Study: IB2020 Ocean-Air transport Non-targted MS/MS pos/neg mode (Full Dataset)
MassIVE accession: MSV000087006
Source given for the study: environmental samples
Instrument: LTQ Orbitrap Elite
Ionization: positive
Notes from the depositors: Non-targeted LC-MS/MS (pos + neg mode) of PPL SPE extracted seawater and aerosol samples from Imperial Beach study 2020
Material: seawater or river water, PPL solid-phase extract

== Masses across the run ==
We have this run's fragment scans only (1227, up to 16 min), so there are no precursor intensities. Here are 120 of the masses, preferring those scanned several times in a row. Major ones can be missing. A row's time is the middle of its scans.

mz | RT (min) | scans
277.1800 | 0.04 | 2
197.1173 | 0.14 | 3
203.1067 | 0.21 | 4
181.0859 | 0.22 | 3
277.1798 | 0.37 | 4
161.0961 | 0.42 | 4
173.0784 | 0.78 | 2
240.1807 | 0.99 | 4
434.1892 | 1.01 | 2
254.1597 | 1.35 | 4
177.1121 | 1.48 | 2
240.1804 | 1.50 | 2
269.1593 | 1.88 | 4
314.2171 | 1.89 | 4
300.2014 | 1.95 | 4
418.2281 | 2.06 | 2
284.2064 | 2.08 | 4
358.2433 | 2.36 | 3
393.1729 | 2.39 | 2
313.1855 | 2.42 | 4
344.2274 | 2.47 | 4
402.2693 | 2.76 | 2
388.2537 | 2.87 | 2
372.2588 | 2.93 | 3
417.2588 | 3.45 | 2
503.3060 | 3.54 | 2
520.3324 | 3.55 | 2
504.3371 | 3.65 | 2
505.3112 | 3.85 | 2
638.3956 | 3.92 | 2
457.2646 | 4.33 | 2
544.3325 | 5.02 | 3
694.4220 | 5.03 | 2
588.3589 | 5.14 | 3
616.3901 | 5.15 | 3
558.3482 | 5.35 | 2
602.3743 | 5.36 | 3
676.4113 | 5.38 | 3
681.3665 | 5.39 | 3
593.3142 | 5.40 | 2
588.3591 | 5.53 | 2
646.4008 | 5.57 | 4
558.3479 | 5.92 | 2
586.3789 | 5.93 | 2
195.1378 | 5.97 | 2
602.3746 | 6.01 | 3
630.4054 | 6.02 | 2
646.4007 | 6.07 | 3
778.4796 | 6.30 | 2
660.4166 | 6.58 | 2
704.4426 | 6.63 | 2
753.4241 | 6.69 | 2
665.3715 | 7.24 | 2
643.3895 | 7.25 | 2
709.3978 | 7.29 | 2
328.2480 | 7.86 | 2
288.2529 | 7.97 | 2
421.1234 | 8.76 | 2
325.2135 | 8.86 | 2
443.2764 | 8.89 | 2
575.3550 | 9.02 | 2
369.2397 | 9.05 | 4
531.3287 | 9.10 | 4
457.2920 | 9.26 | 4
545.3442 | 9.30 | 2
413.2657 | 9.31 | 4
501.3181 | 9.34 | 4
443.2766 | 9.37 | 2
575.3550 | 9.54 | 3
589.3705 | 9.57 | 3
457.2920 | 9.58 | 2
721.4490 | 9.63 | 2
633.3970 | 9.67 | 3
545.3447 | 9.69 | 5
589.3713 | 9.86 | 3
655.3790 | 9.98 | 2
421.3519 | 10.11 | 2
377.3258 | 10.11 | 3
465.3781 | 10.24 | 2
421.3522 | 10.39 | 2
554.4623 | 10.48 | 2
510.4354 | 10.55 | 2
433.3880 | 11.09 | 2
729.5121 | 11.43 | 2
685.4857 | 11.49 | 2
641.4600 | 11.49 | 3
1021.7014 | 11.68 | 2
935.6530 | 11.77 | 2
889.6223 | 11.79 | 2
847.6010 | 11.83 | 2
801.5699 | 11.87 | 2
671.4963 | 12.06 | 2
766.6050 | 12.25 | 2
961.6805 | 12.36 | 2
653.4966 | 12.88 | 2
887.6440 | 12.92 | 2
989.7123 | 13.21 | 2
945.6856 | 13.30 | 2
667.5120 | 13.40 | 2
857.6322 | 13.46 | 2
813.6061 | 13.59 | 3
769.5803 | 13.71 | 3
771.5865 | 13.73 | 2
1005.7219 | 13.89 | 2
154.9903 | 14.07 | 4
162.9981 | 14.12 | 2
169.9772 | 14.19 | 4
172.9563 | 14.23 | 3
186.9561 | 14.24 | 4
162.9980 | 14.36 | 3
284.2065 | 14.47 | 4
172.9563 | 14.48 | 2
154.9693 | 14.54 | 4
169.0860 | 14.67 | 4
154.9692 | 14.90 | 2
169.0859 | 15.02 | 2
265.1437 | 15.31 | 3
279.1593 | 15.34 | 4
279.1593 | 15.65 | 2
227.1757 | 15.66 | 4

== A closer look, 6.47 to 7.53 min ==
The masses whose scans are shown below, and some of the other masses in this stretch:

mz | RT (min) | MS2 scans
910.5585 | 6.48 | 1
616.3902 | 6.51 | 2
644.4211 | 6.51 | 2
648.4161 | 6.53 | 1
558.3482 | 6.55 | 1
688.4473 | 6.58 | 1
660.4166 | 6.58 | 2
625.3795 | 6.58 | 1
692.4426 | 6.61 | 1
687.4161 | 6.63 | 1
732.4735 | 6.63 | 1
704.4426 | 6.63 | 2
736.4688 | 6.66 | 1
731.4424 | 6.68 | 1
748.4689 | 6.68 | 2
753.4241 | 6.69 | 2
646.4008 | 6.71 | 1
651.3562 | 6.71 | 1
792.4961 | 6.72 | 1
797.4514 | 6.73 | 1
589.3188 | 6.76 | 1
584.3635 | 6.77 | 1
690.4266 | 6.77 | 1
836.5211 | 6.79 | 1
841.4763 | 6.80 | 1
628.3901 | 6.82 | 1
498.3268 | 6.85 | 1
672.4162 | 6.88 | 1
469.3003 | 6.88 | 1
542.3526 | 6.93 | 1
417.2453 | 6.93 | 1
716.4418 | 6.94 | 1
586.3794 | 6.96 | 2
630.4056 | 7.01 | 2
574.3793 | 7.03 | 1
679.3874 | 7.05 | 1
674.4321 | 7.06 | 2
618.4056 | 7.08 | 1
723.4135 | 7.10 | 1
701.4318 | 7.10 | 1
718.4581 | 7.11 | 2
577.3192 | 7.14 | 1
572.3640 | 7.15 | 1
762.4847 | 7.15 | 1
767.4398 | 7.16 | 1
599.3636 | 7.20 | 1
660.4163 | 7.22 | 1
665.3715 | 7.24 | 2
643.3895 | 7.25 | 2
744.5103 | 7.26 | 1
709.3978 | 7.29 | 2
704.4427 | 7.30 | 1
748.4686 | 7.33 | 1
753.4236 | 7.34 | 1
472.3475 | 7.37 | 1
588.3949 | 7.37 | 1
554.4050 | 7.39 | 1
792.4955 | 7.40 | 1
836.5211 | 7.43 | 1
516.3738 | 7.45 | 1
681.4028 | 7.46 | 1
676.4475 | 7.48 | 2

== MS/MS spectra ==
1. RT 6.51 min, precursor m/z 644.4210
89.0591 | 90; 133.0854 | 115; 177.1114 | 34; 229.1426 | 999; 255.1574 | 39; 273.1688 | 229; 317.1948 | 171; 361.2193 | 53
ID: C30H62NO13+; most likely C30H58O13 as [M+NH4]+. No structure assigned. (p = 0.97)

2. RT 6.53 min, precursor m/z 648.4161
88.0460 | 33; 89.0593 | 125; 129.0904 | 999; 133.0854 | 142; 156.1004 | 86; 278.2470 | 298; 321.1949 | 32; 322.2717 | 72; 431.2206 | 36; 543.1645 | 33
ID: Composition C29H62NO14+; not identified further. (p = 1.00)

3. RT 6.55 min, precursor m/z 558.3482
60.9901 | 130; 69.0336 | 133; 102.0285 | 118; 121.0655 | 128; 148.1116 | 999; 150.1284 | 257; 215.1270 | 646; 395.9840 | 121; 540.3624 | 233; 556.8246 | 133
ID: Composition C25H52NO12+; not identified further. A better scan would help confirm this. (p = 0.93)

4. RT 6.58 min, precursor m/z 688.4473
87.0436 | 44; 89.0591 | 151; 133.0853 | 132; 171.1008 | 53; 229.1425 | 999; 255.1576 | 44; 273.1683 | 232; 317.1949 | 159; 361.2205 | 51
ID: C32H66NO14+; most likely C32H62O14 as [M+NH4]+. No structure assigned. (p = 0.98)

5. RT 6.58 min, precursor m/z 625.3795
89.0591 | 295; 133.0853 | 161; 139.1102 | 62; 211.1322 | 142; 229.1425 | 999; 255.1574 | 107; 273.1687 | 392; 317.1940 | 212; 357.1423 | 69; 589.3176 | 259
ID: Tentative composition C30H57O13+. Another ion of the same compound would help confirm this. (p = 0.60)

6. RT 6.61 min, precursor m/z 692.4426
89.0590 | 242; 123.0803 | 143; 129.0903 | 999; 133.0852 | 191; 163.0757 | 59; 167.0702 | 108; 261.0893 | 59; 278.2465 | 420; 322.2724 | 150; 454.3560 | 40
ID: Composition C31H66NO15+; not identified further. A better scan would help confirm this. (p = 0.94)

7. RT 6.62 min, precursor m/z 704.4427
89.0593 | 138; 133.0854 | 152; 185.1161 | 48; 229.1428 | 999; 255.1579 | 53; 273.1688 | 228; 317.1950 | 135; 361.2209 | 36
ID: C32H66NO15+; most likely C32H62O15 as [M+NH4]+. No structure assigned. (p = 0.94).
Structure candidates for C32H62O15 [M+NH4]+, most likely first:
  O=C(O)CCCCCCCCC(=O)OCCOCCOCCOCCOCCOCCOCCOCCOCCOCCOCCO (in silico), p=12%
  O=C(CCCCCCCCC(=O)OCCOCCOCCOCCOCCOCCO)OCCOCCOCCOCCOCCO (in silico), p=4%
  something else, p=84%

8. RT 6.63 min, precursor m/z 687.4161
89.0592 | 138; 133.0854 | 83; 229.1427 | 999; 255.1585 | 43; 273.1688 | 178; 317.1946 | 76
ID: Elutes with scan 7, and together they fit one molecule, C32H62O15, as [M+NH4]+ there and [M+H]+ here. The ion is then C32H63O15+.

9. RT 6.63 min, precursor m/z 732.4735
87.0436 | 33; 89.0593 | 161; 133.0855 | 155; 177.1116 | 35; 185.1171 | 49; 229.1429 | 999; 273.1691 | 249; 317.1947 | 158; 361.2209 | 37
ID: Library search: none. No confident formula. Fragments with one fitting formula: 89.0593 C4H9O2+. Commonly read as 89.0593 (polyethylene glycol unit), though other structures fit.

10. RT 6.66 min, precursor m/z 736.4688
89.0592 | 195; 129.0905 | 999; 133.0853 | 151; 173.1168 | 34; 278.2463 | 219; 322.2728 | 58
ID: Tentative composition C33H70NO16+. Another ion of the same compound would help confirm this. (p = 0.55)

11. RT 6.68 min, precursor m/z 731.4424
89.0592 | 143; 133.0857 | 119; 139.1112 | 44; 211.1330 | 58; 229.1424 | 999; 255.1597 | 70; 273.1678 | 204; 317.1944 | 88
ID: Composition C34H67O16+; not identified further. Another ion of the same compound would help confirm this. (p = 0.92)

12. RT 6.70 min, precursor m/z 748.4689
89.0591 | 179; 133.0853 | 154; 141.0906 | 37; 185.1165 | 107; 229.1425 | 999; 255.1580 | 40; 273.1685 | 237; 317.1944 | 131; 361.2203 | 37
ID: C34H70NO16+; most likely C34H66O16 as [M+NH4]+. No structure assigned. (p = 0.94).
Structure candidates for C34H66O16 [M+NH4]+, most likely first:
  O=C(O)CCCCCCCCC(=O)OCCOCCOCCOCCOCCOCCOCCOCCOCCOCCOCCOCCO (in silico), p=9%
  O=C(CCCCCCCCC(=O)OCCOCCOCCOCCOCCOCCO)OCCOCCOCCOCCOCCOCCO (in silico), p=7%
  something else, p=84%

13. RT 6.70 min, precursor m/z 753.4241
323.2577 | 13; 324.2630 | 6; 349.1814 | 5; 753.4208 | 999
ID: Comes out with scan 12, and the two masses fit one molecule, C34H66O16, as [M+NH4]+ there and [M+Na]+ here. That would make the ion C34H66NaO16+.

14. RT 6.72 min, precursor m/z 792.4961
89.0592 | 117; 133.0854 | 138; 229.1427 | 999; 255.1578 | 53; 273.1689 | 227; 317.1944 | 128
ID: C36H74NO17+; most likely C36H70O17 as [M+NH4]+. No structure assigned. (p = 0.80)

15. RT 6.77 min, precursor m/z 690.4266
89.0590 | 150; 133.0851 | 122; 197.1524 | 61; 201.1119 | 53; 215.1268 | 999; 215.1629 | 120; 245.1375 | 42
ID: C31H64NO15+; most likely C31H60O15 as [M+NH4]+. No structure assigned. (p = 0.97).
Structure candidates for C31H60O15 [M+NH4]+, most likely first:
  COC(=O)CCCCCCC(=O)OCCOCCOCCOCCOCCOCCOCCOCCOCCOCCOCCO (in silico), p=16%
  something else, p=84%

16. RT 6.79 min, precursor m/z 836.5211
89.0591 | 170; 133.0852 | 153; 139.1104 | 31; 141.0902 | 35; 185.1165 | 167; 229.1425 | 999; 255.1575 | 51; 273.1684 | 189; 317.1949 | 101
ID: C38H78NO18+; most likely C38H74O18 as [M+NH4]+. No structure assigned. (p = 0.89).
Structure candidates for C38H74O18 [M+NH4]+, most likely first:
  O=C(O)CCCCCCCCC(=O)OCCOCCOCCOCCOCCOCCOCCOCCOCCOCCOCCOCCOCCOCCO (in silico), p=9%
  O=C(CCCCCCCCC(=O)OCCOCCOCCOCCOCCOCCOCCO)OCCOCCOCCOCCOCCOCCOCCO (in silico), p=4%
  something else, p=87%

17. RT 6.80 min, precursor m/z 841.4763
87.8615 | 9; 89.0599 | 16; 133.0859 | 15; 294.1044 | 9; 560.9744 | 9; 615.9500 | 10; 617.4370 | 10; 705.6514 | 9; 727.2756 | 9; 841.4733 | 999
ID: Appears at about the same time as scan 16, and together they fit one molecule, C38H74O18, as [M+NH4]+ there and [M+Na]+ here. So this ion is probably C38H74NaO18+.

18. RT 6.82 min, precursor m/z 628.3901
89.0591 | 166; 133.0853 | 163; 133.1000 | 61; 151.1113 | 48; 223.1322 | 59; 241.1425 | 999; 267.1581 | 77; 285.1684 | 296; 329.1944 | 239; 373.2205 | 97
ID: Tentative composition C29H58NO13+. Another ion of the same compound would help confirm this. (p = 0.59)

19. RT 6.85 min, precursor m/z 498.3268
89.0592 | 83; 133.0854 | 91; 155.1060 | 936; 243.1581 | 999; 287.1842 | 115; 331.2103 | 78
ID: C23H48NO10+; most likely C23H44O10 as [M+NH4]+. No structure assigned. (p = 0.83).
Structure candidates for C23H44O10 [M+NH4]+, most likely first:
  O=C(O)CCCCCCCCCC(=O)OCCOCCOCCOCCOCCOCCO (in silico), p=16%
  something else, p=84%

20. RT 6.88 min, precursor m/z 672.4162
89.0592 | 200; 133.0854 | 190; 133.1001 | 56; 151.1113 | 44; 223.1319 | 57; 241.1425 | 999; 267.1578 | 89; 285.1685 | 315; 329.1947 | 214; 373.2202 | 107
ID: Tentative composition C31H62NO14+. (p = 0.75)

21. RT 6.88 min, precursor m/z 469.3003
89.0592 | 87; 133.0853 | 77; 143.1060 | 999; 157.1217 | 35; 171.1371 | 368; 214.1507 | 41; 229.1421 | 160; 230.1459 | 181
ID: Tentative composition C22H45O10+. (p = 0.79).
Structure candidates for C22H44O10 [M+H]+, most likely first:
  CCC(C)(C)C(=O)OCCOCCOCCOCCOCCOCCOCCOCCO, p=16%
  CCCCCC(=O)OCCOCCOCCOCCOCCOCCOCCOCCO, p=4%
  CCCCOCC1(OCCOCCO)COCCOCCOCCOCCOCCOC1, p=3%
  something else, p=77%

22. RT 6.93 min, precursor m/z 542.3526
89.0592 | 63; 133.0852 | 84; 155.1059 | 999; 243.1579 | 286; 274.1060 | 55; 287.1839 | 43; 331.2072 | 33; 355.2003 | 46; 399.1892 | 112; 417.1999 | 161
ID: C25H52NO11+; most likely C25H48O11 as [M+NH4]+. No structure assigned. A better scan would help confirm this. (p = 0.91).
Structure candidates for C25H48O11 [M+NH4]+, most likely first:
  O=C(O)CCCCCCCCCC(=O)OCCOCCOCCOCCOCCOCCOCCO (in silico), p=15%
  something else, p=85%

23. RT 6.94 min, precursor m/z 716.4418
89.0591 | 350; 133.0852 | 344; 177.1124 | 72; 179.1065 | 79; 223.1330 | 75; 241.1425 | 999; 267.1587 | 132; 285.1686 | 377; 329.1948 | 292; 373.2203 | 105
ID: Tentative composition C33H66NO15+. Another ion of the same compound would help confirm this. (p = 0.52)

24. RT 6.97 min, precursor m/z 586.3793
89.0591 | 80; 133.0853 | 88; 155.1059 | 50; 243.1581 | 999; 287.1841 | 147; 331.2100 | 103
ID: C27H56NO12+; most likely C27H52O12 as [M+NH4]+. No structure assigned. (p = 0.96).
Structure candidates for C27H52O12 [M+NH4]+, most likely first:
  O=C(CCCCCCCCCC(=O)OCCOCCOCCOCCO)OCCOCCOCCOCCO (in silico), p=15%
  something else, p=85%

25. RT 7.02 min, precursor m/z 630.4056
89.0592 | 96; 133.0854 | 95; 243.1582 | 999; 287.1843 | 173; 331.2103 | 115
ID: C29H60NO13+; most likely C29H56O13 as [M+NH4]+. No structure assigned. (p = 0.88).
Structure candidates for C29H56O13 [M+NH4]+, most likely first:
  O=C(O)CCCCCCCCCC(=O)OCCOCCOCCOCCOCCOCCOCCOCCOCCO (in silico), p=9%
  O=C(CCCCCCCCCC(=O)OCCOCCOCCOCCOCCO)OCCOCCOCCOCCO (in silico), p=3%
  something else, p=88%

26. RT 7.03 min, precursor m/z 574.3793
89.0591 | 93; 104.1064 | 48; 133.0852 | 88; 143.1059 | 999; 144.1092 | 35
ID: [M+NH4]+ of C26H52O12, probably CCCCCC(=O)OCCOCCOCCOCCOCCOCCOCCOCCOCCOCCO. (p = 0.73).
Structure candidates for C26H52O12 [M+NH4]+, most likely first:
  CCCCCC(=O)OCCOCCOCCOCCOCCOCCOCCOCCOCCOCCO, p=73%
  something else, p=27%

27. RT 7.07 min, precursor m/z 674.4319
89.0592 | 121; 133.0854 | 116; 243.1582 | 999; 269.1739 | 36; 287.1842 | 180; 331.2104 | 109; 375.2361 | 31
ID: C31H64NO14+; most likely C31H60O14 as [M+NH4]+. No structure assigned. (p = 0.91).
Structure candidates for C31H60O14 [M+NH4]+, most likely first:
  O=C(O)CCCCCCCCCC(=O)OCCOCCOCCOCCOCCOCCOCCOCCOCCOCCO (in silico), p=9%
  O=C(CCCCCCCCCC(=O)OCCOCCOCCOCCOCCOCCO)OCCOCCOCCOCCO (in silico), p=3%
  something else, p=88%

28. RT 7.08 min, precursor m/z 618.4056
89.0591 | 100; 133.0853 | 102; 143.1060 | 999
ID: [M+NH4]+ of C28H56O13, probably CCCCCC(=O)OCCOCCOCCOCCOCCOCCOCCOCCOCCOCCOCCO. (p = 0.72).
Structure candidates for C28H56O13 [M+NH4]+, most likely first:
  CCCCCC(=O)OCCOCCOCCOCCOCCOCCOCCOCCOCCOCCOCCO, p=72%
  CCC(C)(C)C(=O)OCCOCCOCCOCCOCCOCCOCCOCCOCCOCCOCCO, p=3%
  something else, p=25%

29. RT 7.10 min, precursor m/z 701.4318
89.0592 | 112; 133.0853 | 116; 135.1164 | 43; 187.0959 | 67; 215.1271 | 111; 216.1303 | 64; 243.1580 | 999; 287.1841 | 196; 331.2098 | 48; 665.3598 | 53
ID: Tentative composition C33H65O15+. Another ion of the same compound would help confirm this. (p = 0.82)

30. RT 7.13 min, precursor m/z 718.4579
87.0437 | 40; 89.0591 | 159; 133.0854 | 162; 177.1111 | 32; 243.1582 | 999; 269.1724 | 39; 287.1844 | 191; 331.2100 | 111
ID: C33H68NO15+; most likely C33H64O15 as [M+NH4]+. No structure assigned. (p = 0.77)

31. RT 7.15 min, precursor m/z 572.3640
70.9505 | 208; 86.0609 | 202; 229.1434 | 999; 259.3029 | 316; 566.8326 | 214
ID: C26H54NO12+; most likely C26H50O12 as [M+NH4]+. No structure assigned. A better scan would help confirm this. (p = 0.93).
Structure candidates for C26H50O12 [M+NH4]+, most likely first:
  O=C(CCCCCCCCC(=O)OCCOCCOCCOCCO)OCCOCCOCCOCCO, p=9%
  O=C(O)CCCCCCCCC(=O)OCCOCCOCCOCCOCCOCCOCCOCCO (in silico), p=7%
  COC(=O)CCCCCCCC(=O)OCCOCCOCCOCCOCCOCCOCCOCCO (in silico), p=5%
  something else, p=79%

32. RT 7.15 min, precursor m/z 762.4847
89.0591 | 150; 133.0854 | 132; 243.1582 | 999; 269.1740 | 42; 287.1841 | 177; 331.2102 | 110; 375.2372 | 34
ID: C35H72NO16+; most likely C35H68O16 as [M+NH4]+. No structure assigned. (p = 0.94).
Structure candidates for C35H68O16 [M+NH4]+, most likely first:
  O=C(O)CCCCCCCCCC(=O)OCCOCCOCCOCCOCCOCCOCCOCCOCCOCCOCCOCCO (in silico), p=19%
  something else, p=81%

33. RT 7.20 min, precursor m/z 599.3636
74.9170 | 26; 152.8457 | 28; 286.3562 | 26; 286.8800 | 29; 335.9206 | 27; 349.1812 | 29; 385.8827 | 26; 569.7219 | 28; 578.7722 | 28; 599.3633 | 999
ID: Tentative composition C28H55O13+. Another ion of the same compound would help confirm this.

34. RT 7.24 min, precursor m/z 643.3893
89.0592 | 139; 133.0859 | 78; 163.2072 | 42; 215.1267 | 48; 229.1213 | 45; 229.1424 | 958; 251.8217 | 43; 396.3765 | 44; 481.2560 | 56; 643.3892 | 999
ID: Composition C30H59O14+; not identified further. Another ion of the same compound would help confirm this. (p = 0.95)

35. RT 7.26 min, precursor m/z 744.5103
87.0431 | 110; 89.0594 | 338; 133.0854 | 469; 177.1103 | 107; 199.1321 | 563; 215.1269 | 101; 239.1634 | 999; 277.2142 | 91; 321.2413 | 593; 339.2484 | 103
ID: Tentative composition C36H74NO14+. The call may need more than this one scan. (p = 0.67).
Structure candidates for C36H70O14 [M+NH4]+, most likely first:
  CCCCCCCC(=O)OCCOCCOCCOCCOCCOCCOCCOCCOCCOCCOCCOC(=O)CCCCC, p=13%
  CCCCCC(=O)OCCOCCOCCOCCOCCOCCOCCOCCOCCOCCOCCOC(=O)C(CC)CCCC, p=9%
  something else, p=78%

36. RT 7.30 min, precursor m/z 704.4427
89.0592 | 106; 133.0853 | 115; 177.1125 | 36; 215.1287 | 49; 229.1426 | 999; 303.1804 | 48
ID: C32H66NO15+; most likely C32H62O15 as [M+NH4]+. No structure assigned. (p = 0.98).
Structure candidates for C32H62O15 [M+NH4]+, most likely first:
  COC(=O)CCCCCCCC(=O)OCCOCCOCCOCCOCCOCCOCCOCCOCCOCCOCCO (in silico), p=16%
  something else, p=84%

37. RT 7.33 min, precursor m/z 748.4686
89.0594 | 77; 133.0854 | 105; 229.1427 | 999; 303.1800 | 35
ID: C34H70NO16+; most likely C34H66O16 as [M+NH4]+. No structure assigned. (p = 0.94).
Structure candidates for C34H66O16 [M+NH4]+, most likely first:
  COC(=O)CCCCCCCC(=O)OCCOCCOCCOCCOCCOCCOCCOCCOCCOCCOCCOCCO (in silico), p=9%
  O=C(O)CCCCCCCCC(=O)OCCOCCOCCOCCOCCOCCOCCOCCOCCOCCOCCOCCO (in silico), p=3%
  something else, p=88%

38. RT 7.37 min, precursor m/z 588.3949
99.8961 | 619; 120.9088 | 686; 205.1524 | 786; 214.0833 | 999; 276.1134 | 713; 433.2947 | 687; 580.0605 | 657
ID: Tentative composition C27H58NO12+. A better scan would help confirm this.

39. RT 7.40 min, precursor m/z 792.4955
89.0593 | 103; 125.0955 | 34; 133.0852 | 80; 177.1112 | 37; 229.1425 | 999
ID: C36H74NO17+; most likely C36H70O17 as [M+NH4]+. No structure assigned. (p = 0.86).
Structure candidates for C36H70O17 [M+NH4]+, most likely first:
  COC(=O)CCCCCCCC(=O)OCCOCCOCCOCCOCCOCCOCCOCCOCCOCCOCCOCCOCCO (in silico), p=13%
  O=C(O)CCCCCCCCC(=O)OCCOCCOCCOCCOCCOCCOCCOCCOCCOCCOCCOCCOCCO (in silico), p=3%
  something else, p=84%

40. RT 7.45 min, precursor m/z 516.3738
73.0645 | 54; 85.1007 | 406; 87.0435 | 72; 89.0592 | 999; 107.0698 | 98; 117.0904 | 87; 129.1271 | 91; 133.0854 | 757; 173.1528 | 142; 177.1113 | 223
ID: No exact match. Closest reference: Polidocanol, CCCCCCCCCCCCOCCOCCOCCOCCOCCOCCOCCOCCOCCO ([M+NH4]+ 600.4681), shifted by -84.0939 (-C6H12). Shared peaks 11, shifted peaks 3. So [M+NH4]+ of C24H50O10. Reads as C6H12 fewer (shorter chain). The formula is firmer than the structure.

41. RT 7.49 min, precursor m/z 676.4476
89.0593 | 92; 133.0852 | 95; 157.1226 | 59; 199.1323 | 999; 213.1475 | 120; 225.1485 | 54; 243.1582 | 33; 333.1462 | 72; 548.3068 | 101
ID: C31H66NO14+; most likely C31H62O14 as [M+NH4]+. No structure assigned. (p = 0.75)

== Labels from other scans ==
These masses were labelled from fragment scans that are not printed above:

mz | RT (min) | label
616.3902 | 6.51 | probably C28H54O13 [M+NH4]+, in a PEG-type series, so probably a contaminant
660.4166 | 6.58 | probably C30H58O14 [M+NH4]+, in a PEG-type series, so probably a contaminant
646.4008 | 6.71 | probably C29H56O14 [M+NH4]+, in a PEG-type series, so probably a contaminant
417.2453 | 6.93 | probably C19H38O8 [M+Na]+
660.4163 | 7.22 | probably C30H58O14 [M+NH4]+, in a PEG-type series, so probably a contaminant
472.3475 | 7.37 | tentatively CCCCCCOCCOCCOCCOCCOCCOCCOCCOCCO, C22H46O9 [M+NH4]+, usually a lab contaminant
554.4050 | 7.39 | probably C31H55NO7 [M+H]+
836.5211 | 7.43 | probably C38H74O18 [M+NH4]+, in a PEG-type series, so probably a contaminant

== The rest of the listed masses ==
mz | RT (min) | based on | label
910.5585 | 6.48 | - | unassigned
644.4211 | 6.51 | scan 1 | probably C30H58O13 [M+NH4]+
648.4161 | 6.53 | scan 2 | C29H62NO14+
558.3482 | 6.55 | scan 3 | probably C25H52NO12+, in a PEG-type series, so probably a contaminant
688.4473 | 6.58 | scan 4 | probably C32H62O14 [M+NH4]+
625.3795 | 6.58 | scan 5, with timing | probably [M+H-H2O]+ of the molecule that gives 660.4166 (C30H58O14), in a PEG-type series, so probably a contaminant
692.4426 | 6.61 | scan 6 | probably C31H66NO15+
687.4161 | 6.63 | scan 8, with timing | probably [M+H]+ of the molecule that gives 704.4426 (C32H62O15), in a PEG-type series, so probably a contaminant
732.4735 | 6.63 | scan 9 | unassigned
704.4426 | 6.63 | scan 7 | probably C32H62O15 [M+NH4]+, in a PEG-type series, so probably a contaminant
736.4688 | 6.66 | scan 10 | tentatively C33H70NO16+
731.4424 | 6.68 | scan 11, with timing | probably [M+H]+ of the molecule that gives 748.4689 (C34H66O16), in a PEG-type series, so probably a contaminant
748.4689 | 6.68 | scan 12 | probably C34H66O16 [M+NH4]+, in a PEG-type series, so probably a contaminant
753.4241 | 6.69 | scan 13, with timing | probably [M+Na]+ of the molecule that gives 748.4689 (C34H66O16), in a PEG-type series, so probably a contaminant
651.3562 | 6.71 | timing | probably [M+Na]+ of the molecule that gives 646.4008 (C29H56O14), in a PEG-type series, so probably a contaminant
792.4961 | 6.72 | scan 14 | probably C36H70O17 [M+NH4]+, in a PEG-type series, so probably a contaminant
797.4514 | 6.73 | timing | probably [M+Na]+ of the molecule that gives 792.4961 (C36H70O17), in a PEG-type series, so probably a contaminant
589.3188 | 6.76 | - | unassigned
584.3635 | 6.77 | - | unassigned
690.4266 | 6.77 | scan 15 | probably C31H60O15 [M+NH4]+, in a PEG-type series, so probably a contaminant
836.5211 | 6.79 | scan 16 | probably C38H74O18 [M+NH4]+, in a PEG-type series, so probably a contaminant
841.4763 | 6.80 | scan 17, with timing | probably [M+Na]+ of the molecule that gives 836.5211 (C38H74O18), in a PEG-type series, so probably a contaminant
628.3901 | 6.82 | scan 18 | tentatively C29H58NO13+
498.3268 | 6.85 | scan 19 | probably C23H44O10 [M+NH4]+, in a PEG-type series, so probably a contaminant
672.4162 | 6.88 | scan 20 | tentatively C31H62NO14+
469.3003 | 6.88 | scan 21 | tentatively C22H45O10+
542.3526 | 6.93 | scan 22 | probably C25H48O11 [M+NH4]+, in a PEG-type series, so probably a contaminant
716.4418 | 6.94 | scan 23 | tentatively C33H66NO15+
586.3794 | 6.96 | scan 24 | probably C27H52O12 [M+NH4]+, in a PEG-type series, so probably a contaminant
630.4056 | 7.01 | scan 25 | probably C29H56O13 [M+NH4]+, in a PEG-type series, so probably a contaminant
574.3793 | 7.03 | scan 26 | likely CCCCCC(=O)OCCOCCOCCOCCOCCOCCOCCOCCOCCOCCO, C26H52O12 [M+NH4]+, usually a lab contaminant
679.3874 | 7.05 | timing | probably [M+Na]+ of the molecule that gives 674.4321 (C31H60O14), in a PEG-type series, so probably a contaminant
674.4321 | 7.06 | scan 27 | probably C31H60O14 [M+NH4]+, in a PEG-type series, so probably a contaminant
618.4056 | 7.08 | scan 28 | likely CCCCCC(=O)OCCOCCOCCOCCOCCOCCOCCOCCOCCOCCOCCO, C28H56O13 [M+NH4]+, usually a lab contaminant
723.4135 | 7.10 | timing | probably [M+Na]+ of the molecule that gives 718.4581 (C33H64O15), in a PEG-type series, so probably a contaminant
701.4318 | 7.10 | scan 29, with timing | probably [M+H]+ of the molecule that gives 718.4581 (C33H64O15), in a PEG-type series, so probably a contaminant
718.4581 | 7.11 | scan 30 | probably C33H64O15 [M+NH4]+, in a PEG-type series, so probably a contaminant
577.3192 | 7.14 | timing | probably [M+Na]+ of the molecule that gives 572.3640 (C26H50O12)
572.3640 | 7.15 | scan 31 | probably C26H50O12 [M+NH4]+
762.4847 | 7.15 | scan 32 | probably C35H68O16 [M+NH4]+, in a PEG-type series, so probably a contaminant
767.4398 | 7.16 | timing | probably [M+Na]+ of the molecule that gives 762.4847 (C35H68O16), in a PEG-type series, so probably a contaminant
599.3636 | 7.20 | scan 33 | tentatively C28H55O13+
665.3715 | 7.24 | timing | probably [M+Na]+ of the molecule that gives 660.4163 (C30H58O14), in a PEG-type series, so probably a contaminant
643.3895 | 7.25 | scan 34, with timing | probably [M+H]+ of the molecule that gives 660.4163 (C30H58O14), in a PEG-type series, so probably a contaminant
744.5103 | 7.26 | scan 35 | tentatively C36H74NO14+
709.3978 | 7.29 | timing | probably [M+Na]+ of the molecule that gives 704.4427 (C32H62O15), in a PEG-type series, so probably a contaminant
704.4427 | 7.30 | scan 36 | probably C32H62O15 [M+NH4]+, in a PEG-type series, so probably a contaminant
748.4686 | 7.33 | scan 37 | probably C34H66O16 [M+NH4]+, in a PEG-type series, so probably a contaminant
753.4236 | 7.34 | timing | probably [M+Na]+ of the molecule that gives 748.4686 (C34H66O16), in a PEG-type series, so probably a contaminant
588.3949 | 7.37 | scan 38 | tentatively C27H58NO12+
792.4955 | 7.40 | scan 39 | probably C36H70O17 [M+NH4]+, in a PEG-type series, so probably a contaminant
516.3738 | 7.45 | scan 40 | probably C24H50O10 [M+NH4]+
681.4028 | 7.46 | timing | probably [M+Na]+ of the molecule that gives 676.4475 (C31H62O14)
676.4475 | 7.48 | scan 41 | probably C31H62O14 [M+NH4]+

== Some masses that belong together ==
- At 6.58 min, 2 masses probably come from one molecule, C30H58O14, in a PEG-type series, so probably a contaminant: 660.4166 [M+NH4]+ and 625.3795 [M+H-H2O]+.
- At 6.63 min, 2 masses probably come from one molecule, C32H62O15, in a PEG-type series, so probably a contaminant: 704.4426 [M+NH4]+ and 687.4161 [M+H]+.
- At 6.68 min, 3 masses probably come from one molecule, C34H66O16, in a PEG-type series, so probably a contaminant: 748.4689 [M+NH4]+, 731.4424 [M+H]+ and 753.4241 [M+Na]+.
- At 6.71 min, 2 masses probably come from one molecule, C29H56O14, in a PEG-type series, so probably a contaminant: 646.4008 [M+NH4]+ and 651.3562 [M+Na]+.
- At 6.72 min, 2 masses probably come from one molecule, C36H70O17, in a PEG-type series, so probably a contaminant: 792.4961 [M+NH4]+ and 797.4514 [M+Na]+.
- At 6.79 min, 2 masses probably come from one molecule, C38H74O18, in a PEG-type series, so probably a contaminant: 836.5211 [M+NH4]+ and 841.4763 [M+Na]+.
- At 7.06 min, 2 masses probably come from one molecule, C31H60O14, in a PEG-type series, so probably a contaminant: 674.4321 [M+NH4]+ and 679.3874 [M+Na]+.
- At 7.11 min, 3 masses probably come from one molecule, C33H64O15, in a PEG-type series, so probably a contaminant: 718.4581 [M+NH4]+, 701.4318 [M+H]+ and 723.4135 [M+Na]+.
- At 7.15 min, 2 masses probably come from one molecule, C26H50O12: 572.3640 [M+NH4]+ and 577.3192 [M+Na]+.
- At 7.15 min, 2 masses probably come from one molecule, C35H68O16, in a PEG-type series, so probably a contaminant: 762.4847 [M+NH4]+ and 767.4398 [M+Na]+.
- At 7.22 min, 3 masses probably come from one molecule, C30H58O14, in a PEG-type series, so probably a contaminant: 660.4163 [M+NH4]+, 643.3895 [M+H]+ and 665.3715 [M+Na]+.
- At 7.30 min, 2 masses probably come from one molecule, C32H62O15, in a PEG-type series, so probably a contaminant: 704.4427 [M+NH4]+ and 709.3978 [M+Na]+.
- At 7.33 min, 2 masses probably come from one molecule, C34H66O16, in a PEG-type series, so probably a contaminant: 748.4686 [M+NH4]+ and 753.4236 [M+Na]+.
- At 7.48 min, 2 masses probably come from one molecule, C31H62O14: 676.4475 [M+NH4]+ and 681.4028 [M+Na]+.